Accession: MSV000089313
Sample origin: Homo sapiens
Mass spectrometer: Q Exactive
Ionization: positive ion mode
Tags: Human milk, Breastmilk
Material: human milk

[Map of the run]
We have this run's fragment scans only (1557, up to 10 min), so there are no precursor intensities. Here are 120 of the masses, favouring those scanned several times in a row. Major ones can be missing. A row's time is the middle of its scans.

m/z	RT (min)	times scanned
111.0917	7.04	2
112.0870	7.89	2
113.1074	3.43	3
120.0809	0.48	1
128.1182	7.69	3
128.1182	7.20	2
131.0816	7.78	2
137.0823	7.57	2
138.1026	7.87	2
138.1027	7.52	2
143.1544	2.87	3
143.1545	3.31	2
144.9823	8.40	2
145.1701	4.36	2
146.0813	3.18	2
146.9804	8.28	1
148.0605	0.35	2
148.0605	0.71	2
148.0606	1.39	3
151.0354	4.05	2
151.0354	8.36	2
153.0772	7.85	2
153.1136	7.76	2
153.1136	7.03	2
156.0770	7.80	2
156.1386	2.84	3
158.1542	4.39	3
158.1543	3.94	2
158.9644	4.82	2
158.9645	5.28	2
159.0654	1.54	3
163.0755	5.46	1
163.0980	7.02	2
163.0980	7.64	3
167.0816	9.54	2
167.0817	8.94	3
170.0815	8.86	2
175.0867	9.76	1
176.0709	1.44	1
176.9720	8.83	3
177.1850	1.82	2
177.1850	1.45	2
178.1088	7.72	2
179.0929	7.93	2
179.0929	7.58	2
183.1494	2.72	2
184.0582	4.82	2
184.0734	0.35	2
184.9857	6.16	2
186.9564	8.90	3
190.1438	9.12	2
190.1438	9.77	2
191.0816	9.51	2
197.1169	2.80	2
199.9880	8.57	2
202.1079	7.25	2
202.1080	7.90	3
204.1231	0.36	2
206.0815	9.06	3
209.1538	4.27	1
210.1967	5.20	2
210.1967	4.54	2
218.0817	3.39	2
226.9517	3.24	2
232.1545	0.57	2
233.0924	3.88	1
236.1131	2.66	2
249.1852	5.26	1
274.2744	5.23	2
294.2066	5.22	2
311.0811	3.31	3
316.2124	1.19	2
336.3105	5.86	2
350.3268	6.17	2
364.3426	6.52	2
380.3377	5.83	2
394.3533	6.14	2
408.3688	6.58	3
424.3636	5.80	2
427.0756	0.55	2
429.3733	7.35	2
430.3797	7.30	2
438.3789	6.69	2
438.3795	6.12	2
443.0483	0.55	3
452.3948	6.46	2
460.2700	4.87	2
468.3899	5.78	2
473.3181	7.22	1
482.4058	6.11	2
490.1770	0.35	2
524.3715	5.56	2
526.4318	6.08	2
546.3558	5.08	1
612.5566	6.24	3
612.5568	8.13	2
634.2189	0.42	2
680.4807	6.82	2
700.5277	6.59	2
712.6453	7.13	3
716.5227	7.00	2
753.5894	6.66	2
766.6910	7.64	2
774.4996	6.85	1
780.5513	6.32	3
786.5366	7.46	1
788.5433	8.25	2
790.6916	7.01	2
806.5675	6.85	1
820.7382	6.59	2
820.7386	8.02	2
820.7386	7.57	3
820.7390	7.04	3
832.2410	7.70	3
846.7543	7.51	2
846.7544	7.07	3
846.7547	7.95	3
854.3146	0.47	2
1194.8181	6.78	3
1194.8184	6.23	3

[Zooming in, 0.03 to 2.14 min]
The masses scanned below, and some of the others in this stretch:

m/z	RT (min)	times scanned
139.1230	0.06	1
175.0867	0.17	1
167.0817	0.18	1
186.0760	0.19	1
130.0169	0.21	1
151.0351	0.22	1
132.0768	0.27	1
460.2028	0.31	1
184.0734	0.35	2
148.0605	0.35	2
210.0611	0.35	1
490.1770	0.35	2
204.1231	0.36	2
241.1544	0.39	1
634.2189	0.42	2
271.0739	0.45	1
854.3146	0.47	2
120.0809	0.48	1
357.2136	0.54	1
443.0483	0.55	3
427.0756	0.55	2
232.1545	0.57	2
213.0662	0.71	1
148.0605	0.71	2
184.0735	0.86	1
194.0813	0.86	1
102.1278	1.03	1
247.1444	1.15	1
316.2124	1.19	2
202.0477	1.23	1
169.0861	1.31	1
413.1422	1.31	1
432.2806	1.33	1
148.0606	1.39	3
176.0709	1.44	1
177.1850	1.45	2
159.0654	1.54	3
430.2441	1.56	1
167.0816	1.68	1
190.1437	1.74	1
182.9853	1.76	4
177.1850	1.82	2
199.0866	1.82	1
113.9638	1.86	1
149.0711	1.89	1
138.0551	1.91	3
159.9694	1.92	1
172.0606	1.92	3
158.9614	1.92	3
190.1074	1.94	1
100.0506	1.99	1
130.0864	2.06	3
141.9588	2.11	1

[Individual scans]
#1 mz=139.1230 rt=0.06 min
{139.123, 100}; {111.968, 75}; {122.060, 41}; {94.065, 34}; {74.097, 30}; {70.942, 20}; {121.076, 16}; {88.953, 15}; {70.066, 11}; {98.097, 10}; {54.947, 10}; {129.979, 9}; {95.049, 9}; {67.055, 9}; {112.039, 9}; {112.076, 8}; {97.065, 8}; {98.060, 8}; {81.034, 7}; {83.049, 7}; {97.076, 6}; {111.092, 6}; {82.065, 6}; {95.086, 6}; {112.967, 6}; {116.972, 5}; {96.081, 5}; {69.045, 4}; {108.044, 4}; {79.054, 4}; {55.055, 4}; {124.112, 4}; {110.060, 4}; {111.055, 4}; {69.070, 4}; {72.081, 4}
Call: Tentative composition C8H15N2+. This scan alone may not settle the call.

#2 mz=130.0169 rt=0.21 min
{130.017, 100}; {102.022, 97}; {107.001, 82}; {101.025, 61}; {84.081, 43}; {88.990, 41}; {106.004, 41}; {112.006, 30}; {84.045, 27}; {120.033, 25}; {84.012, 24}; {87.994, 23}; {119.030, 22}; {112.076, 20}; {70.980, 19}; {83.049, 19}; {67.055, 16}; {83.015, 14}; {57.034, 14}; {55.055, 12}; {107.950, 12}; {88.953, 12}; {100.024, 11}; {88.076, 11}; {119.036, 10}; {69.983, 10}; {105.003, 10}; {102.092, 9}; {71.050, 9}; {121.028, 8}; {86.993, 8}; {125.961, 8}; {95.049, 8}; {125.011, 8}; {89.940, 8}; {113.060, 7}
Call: Precursor loses H2O to 112.006, CO to 102.022, CH2O2 to 84.012. Small ions: 95.049 C6H7O+, 83.049 C5H7O+, 67.055 C5H7+, 57.034 C3H5O+, 55.055 C4H7+. No formula scored well. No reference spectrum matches.

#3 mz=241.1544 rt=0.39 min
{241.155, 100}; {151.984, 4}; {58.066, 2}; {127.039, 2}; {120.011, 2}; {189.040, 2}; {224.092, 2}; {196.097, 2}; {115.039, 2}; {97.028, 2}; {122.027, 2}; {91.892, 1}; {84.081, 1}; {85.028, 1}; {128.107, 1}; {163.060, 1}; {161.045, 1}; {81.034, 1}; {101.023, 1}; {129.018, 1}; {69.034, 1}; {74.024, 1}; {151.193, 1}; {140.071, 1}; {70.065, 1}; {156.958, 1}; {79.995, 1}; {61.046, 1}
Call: Tentative composition C12H21N2O3+. This scan alone may not settle the call.

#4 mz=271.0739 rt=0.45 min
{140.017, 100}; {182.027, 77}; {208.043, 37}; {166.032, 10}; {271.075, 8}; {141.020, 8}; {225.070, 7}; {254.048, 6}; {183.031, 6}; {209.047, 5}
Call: [M+H]+ of C11H14N2O4S, probably 3-(Cystein-S-yl)paracetamol, CC(=O)Nc1ccc(O)c(SCC(N)C(=O)O)c1. Likely class: Carboxylic acids and derivatives.
Structure candidates for C11H14N2O4S [M+H]+, most likely first: 0.76 3-(Cystein-S-yl)paracetamol, CC(=O)Nc1ccc(O)c(SCC(N)C(=O)O)c1 | 0.24 something else
Peak assignments: 140.017 C6H6NOS+ loss of C5H9NO3 | 166.032 C8H8NOS+ loss of C3H7NO3 | 182.027 C8H8NO2S+ loss of C3H7NO2 | 208.043 C10H10NO2S+ loss of CH5NO2 | 225.070 C10H13N2O2S+ loss of CH2O2 | 254.048 C11H12NO4S+ loss of NH3 | 271.075 C11H15N2O4S+ (precursor)

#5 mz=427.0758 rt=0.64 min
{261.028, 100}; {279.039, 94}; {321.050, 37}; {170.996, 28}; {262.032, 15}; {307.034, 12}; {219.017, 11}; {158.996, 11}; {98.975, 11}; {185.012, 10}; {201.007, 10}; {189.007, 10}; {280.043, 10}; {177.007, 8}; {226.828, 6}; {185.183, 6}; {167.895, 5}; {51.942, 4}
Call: Candidate ion formulas, none certain: C19H20N2NaO4S2+, score 0.10. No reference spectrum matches.

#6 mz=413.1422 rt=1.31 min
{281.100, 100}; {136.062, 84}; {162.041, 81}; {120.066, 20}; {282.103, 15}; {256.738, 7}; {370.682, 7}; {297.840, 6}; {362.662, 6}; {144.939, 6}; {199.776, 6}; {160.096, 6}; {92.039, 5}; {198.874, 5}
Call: [M+H]+ of C15H20N6O8, probably N6-Threonylcarbamoyladenosine, CC(O)C(NC(=O)Nc1ncnc2c1ncn2C1OC(CO)C(O)C1O)C(=O)O.
Structure candidates for C15H20N6O8 [M+H]+, most likely first: 0.74 N6-Threonylcarbamoyladenosine, CC(O)C(NC(=O)Nc1ncnc2c1ncn2C1OC(CO)C(O)C1O)C(=O)O | 0.26 something else
Peak assignments: 120.066 C4H10NO3+ | 136.062 C5H6N5+ protonated adenine | 162.041 C6H4N5O+ | 281.100 C10H13N6O4+ loss of C5H8O4

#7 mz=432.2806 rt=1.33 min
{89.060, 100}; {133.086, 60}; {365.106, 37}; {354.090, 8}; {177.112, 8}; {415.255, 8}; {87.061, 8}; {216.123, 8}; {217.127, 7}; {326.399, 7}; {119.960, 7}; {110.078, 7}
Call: [M+NH4]+ of C18H38O10, probably Nonaethylene glycol, OCCOCCOCCOCCOCCOCCOCCOCCOCCO. Likely class: Organooxygen compounds.
Structure candidates for C18H38O10 [M+NH4]+, most likely first: 0.76 Nonaethylene glycol, OCCOCCOCCOCCOCCOCCOCCOCCOCCO | 0.24 something else
Peak assignments: 89.060 C4H9O2+ | 133.086 C6H13O3+ | 177.112 C8H17O4+ | 216.123 C10H18NO4+ | 415.255 C18H39O10+ loss of NH3

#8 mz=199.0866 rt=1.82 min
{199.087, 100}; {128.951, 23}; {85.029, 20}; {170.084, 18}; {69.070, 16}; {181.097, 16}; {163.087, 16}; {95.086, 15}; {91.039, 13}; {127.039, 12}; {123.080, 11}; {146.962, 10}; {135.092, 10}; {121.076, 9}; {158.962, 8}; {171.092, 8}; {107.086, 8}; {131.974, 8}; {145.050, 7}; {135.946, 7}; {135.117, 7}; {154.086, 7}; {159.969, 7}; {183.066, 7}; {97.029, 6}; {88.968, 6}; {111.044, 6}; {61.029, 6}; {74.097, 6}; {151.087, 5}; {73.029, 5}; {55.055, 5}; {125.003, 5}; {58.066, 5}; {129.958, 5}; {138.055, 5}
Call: Precursor loses CO to 171.092. Small ions: 171.092 C11H11N2+, 135.117 C10H15+, 135.092 C8H11N2+, 123.080 C8H11O+, 121.076 C7H9N2+, 107.086 C8H11+, 95.086 C7H11+, 74.097 C4H12N+, 61.029 C2H5O2+, 55.055 C4H7+. No formula scored well. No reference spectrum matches.

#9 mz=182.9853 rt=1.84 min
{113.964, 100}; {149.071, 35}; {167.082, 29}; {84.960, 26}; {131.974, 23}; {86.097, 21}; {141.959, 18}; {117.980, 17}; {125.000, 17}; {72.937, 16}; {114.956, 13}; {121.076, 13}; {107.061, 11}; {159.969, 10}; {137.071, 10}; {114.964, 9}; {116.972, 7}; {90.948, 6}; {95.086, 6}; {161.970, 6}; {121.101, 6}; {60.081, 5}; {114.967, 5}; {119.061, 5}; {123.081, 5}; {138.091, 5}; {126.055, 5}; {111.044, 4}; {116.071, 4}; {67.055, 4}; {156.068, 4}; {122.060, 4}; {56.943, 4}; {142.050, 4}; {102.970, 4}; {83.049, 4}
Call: Reads as iron adduct ion (FeC5H7N2O2+). This scan alone may not settle the call.

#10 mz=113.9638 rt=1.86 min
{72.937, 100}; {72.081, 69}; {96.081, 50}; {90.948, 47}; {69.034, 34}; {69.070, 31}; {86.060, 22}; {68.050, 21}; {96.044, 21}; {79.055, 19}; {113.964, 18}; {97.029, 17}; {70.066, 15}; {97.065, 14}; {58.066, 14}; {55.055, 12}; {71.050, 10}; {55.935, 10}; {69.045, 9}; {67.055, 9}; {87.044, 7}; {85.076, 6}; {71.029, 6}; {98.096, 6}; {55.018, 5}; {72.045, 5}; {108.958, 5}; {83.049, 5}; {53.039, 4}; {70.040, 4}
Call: Reads as iron adduct ion (FeC2H4NO+). This scan alone may not settle the call.

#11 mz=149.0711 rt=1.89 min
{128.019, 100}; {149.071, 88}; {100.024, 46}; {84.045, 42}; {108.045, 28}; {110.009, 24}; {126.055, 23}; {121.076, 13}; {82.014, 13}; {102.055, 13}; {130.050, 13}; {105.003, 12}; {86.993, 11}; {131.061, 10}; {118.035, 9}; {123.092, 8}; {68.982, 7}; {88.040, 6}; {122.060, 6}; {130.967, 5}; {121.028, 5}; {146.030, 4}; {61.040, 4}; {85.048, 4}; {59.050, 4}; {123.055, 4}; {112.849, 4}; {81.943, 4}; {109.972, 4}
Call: Composition C8H9N2O+; not identified further. This ion alone may not settle the call. Much of the strong signal is not assigned to this ion.

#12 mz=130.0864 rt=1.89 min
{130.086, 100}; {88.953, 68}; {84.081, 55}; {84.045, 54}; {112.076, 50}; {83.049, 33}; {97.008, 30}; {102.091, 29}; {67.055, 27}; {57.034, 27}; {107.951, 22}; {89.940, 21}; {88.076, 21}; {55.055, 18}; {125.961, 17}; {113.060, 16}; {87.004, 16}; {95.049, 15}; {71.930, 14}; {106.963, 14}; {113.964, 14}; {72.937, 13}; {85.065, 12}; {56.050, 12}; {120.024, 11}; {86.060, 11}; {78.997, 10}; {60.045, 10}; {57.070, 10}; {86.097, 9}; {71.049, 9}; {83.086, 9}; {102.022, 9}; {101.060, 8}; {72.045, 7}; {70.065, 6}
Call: Ion C6H12NO2+, likely [M+H]+ of C6H11NO2; structure open.
Peak assignments: 55.055 C4H7+ loss of C2H5NO2 | 56.050 C3H6N+ loss of C3H6O2 | 57.034 C3H5O+ loss of C3H7NO | 57.070 C4H9+ loss of C2H3NO2 | 60.045 C2H6NO+ loss of C4H6O | 67.055 C5H7+ loss of CH5NO2 | 70.065 C4H8N+ loss of C2H4O2 | 71.049 C4H7O+ loss of C2H5NO | 72.045 C3H6NO+ loss of C3H6O | 83.049 C5H7O+ loss of CH5NO | 84.045 C4H6NO+ loss of C2H6O | 84.081 C5H10N+ loss of CH2O2 | 85.065 C5H9O+ loss of CH3NO | 86.060 C4H8NO+ loss of C2H4O | 86.097 C5H12N+ loss of CO2 | 88.076 C4H10NO+ loss of C2H2O | 95.049 C6H7O+ loss of H2O + NH3 | 101.060 C5H9O2+ loss of CH3N | 102.091 C5H12NO+ loss of CO | 112.076 C6H10NO+ loss of H2O | 113.060 C6H9O2+ loss of NH3 | 130.086 C6H12NO2+ (precursor)

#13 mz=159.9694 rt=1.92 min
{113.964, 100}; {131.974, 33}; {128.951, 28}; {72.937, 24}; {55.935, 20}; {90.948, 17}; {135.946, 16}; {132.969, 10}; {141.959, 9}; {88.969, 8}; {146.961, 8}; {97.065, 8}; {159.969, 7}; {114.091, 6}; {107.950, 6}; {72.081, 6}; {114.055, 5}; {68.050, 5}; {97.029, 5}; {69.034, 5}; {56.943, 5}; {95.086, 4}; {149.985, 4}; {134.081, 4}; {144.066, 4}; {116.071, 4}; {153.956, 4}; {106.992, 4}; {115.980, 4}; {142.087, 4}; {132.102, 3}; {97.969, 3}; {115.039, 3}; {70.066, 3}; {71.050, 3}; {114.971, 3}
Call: Reads as inorganic or metal-containing ion.

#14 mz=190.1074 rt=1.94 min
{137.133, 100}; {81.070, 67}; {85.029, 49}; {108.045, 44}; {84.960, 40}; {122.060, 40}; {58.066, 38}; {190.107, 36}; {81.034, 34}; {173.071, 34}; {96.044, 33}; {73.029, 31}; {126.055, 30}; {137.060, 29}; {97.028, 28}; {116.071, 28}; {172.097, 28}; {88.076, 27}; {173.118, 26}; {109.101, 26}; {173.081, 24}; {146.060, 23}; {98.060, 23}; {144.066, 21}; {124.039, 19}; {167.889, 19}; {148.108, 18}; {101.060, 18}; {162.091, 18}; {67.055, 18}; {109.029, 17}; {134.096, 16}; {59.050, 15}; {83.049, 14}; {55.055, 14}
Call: Tentative composition C8H16NO4+.
Peak assignments: 55.055 C4H7+ loss of C4H9NO4 | 58.066 C3H8N+ loss of C5H8O4 | 59.050 C3H7O+ loss of C5H9NO3 | 67.055 C5H7+ loss of C3H9NO4 | 73.029 C3H5O2+ loss of C5H11NO2 | 81.034 C5H5O+ | 81.070 C6H9+ loss of C2H7NO4 | 83.049 C5H7O+ loss of C3H9NO3 | 85.029 C4H5O2+ loss of C4H11NO2 | 88.076 C4H10NO+ loss of C4H6O3 | 96.044 C5H6NO+ | 97.028 C5H5O2+ | 98.060 C5H8NO+ loss of C3H8O3 | 101.060 C5H9O2+ loss of C3H7NO2 | 108.045 C6H6NO+ | 109.029 C6H5O2+ | 116.071 C5H10NO2+ loss of C3H6O2 | 122.060 C7H8NO+ | 124.039 C6H6NO2+ | 126.055 C6H8NO2+ | 137.060 C8H9O2+ loss of 2 H2O + NH3 | 144.066 C6H10NO3+ loss of C2H6O | 172.097 C8H14NO3+ loss of H2O | 173.081 C8H13O4+ loss of NH3 | 190.107 C8H16NO4+ (precursor)

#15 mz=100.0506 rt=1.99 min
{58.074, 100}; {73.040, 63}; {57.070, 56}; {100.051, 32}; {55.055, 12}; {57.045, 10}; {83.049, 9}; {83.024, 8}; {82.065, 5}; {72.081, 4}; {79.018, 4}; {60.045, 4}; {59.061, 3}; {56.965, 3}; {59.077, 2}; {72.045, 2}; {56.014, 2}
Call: Ion C3H6N3O+, likely [M+H]+ of C3H5N3O; structure open. Much of the strong signal is not assigned to this ion.

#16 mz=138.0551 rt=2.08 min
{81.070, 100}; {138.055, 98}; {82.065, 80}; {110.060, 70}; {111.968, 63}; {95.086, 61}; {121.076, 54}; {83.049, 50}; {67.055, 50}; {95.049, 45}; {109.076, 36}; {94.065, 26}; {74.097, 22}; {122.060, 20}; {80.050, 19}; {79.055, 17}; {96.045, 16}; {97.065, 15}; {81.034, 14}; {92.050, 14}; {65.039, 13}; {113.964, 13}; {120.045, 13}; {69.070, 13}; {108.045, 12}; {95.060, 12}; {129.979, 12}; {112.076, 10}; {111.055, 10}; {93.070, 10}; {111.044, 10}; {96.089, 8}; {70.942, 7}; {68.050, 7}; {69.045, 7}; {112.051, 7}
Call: Composition C7H8NO2+; not identified further.

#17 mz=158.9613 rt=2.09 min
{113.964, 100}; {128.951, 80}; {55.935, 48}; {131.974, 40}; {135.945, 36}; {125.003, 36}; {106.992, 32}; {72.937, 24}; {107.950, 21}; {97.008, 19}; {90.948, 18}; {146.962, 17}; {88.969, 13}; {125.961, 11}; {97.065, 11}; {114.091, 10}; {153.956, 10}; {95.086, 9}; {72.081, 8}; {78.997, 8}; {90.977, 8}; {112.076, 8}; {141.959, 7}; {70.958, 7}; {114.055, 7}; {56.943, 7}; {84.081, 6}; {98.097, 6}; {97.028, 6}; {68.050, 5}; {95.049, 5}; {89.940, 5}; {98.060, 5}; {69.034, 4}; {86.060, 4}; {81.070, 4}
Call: Reads as salt cluster ion.

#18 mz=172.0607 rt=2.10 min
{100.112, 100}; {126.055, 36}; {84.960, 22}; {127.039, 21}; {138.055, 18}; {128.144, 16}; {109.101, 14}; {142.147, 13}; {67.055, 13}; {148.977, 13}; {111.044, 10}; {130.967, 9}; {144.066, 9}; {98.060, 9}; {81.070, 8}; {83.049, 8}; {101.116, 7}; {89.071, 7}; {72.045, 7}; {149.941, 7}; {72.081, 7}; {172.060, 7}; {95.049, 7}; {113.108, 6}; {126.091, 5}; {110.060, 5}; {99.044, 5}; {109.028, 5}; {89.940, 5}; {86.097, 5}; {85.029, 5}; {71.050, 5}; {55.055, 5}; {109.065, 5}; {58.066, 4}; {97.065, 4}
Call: Composition C7H10NO4+; not identified further. This scan alone may not settle the call. Much of the strong signal is not assigned to this ion.

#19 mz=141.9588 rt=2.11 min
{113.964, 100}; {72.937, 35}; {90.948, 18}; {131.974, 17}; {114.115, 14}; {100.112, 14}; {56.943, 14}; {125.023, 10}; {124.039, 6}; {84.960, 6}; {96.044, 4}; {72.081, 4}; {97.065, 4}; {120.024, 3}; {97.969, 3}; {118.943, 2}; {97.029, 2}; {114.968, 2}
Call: Reads as inorganic or metal-containing ion.

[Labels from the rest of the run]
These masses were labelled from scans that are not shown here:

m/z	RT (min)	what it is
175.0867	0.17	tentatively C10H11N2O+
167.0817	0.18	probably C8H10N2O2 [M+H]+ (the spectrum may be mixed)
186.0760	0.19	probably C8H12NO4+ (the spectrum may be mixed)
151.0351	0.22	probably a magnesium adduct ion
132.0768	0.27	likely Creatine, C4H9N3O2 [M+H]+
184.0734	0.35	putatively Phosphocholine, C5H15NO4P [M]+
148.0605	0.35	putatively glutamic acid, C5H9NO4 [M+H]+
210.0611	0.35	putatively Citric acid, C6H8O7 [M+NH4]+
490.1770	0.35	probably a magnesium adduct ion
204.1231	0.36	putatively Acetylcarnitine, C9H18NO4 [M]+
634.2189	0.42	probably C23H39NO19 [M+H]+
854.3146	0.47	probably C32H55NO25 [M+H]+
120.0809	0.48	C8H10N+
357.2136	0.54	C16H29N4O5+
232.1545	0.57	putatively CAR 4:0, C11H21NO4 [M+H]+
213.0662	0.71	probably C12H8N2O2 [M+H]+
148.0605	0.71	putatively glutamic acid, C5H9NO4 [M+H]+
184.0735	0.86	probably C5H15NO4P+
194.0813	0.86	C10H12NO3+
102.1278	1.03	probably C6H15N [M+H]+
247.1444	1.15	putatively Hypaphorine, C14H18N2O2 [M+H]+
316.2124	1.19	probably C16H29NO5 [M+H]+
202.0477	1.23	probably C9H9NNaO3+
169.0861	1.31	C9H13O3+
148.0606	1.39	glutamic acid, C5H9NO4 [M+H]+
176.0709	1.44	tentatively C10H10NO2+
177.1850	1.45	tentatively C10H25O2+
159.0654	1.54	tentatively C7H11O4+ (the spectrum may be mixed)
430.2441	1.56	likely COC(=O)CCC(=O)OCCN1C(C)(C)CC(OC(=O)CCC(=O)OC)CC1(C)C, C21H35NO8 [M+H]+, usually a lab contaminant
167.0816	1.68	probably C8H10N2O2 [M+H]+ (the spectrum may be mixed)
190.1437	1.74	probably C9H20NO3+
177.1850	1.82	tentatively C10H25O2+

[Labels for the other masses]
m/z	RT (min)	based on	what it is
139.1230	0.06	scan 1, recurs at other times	tentatively C8H15N2+ (perhaps background, or a peak's tail)
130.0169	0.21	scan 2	no label
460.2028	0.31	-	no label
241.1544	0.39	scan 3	tentatively C12H21N2O3+
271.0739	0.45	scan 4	likely 3-(Cystein-S-yl)paracetamol, C11H14N2O4S [M+H]+
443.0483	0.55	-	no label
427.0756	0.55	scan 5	no label
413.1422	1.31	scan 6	likely N6-Threonylcarbamoyladenosine, C15H20N6O8 [M+H]+
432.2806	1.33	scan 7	likely Nonaethylene glycol, C18H38O10 [M+NH4]+, usually a lab contaminant
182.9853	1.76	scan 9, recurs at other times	probably an iron adduct ion (perhaps background, or a peak's tail)
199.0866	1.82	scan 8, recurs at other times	no label (perhaps background, or a peak's tail)
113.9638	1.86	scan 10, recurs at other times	probably an iron adduct ion (perhaps background, or a peak's tail)
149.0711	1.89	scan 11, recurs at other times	probably C8H9N2O+ (the spectrum may be mixed) (perhaps background, or a peak's tail)
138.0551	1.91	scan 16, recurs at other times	probably C7H8NO2+ (perhaps background, or a peak's tail)
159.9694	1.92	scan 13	probably an inorganic or metal-containing ion
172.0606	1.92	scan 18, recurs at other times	probably C7H10NO4+ (the spectrum may be mixed) (perhaps background, or a peak's tail)
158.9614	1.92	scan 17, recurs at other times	probably a salt cluster ion (perhaps background, or a peak's tail)
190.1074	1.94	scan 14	tentatively C8H16NO4+
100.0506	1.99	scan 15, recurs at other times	probably C3H5N3O [M+H]+ (the spectrum may be mixed) (perhaps background, or a peak's tail)
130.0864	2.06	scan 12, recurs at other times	probably C6H11NO2 [M+H]+ (perhaps background, or a peak's tail)
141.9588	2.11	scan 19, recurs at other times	probably an inorganic or metal-containing ion (perhaps background, or a peak's tail)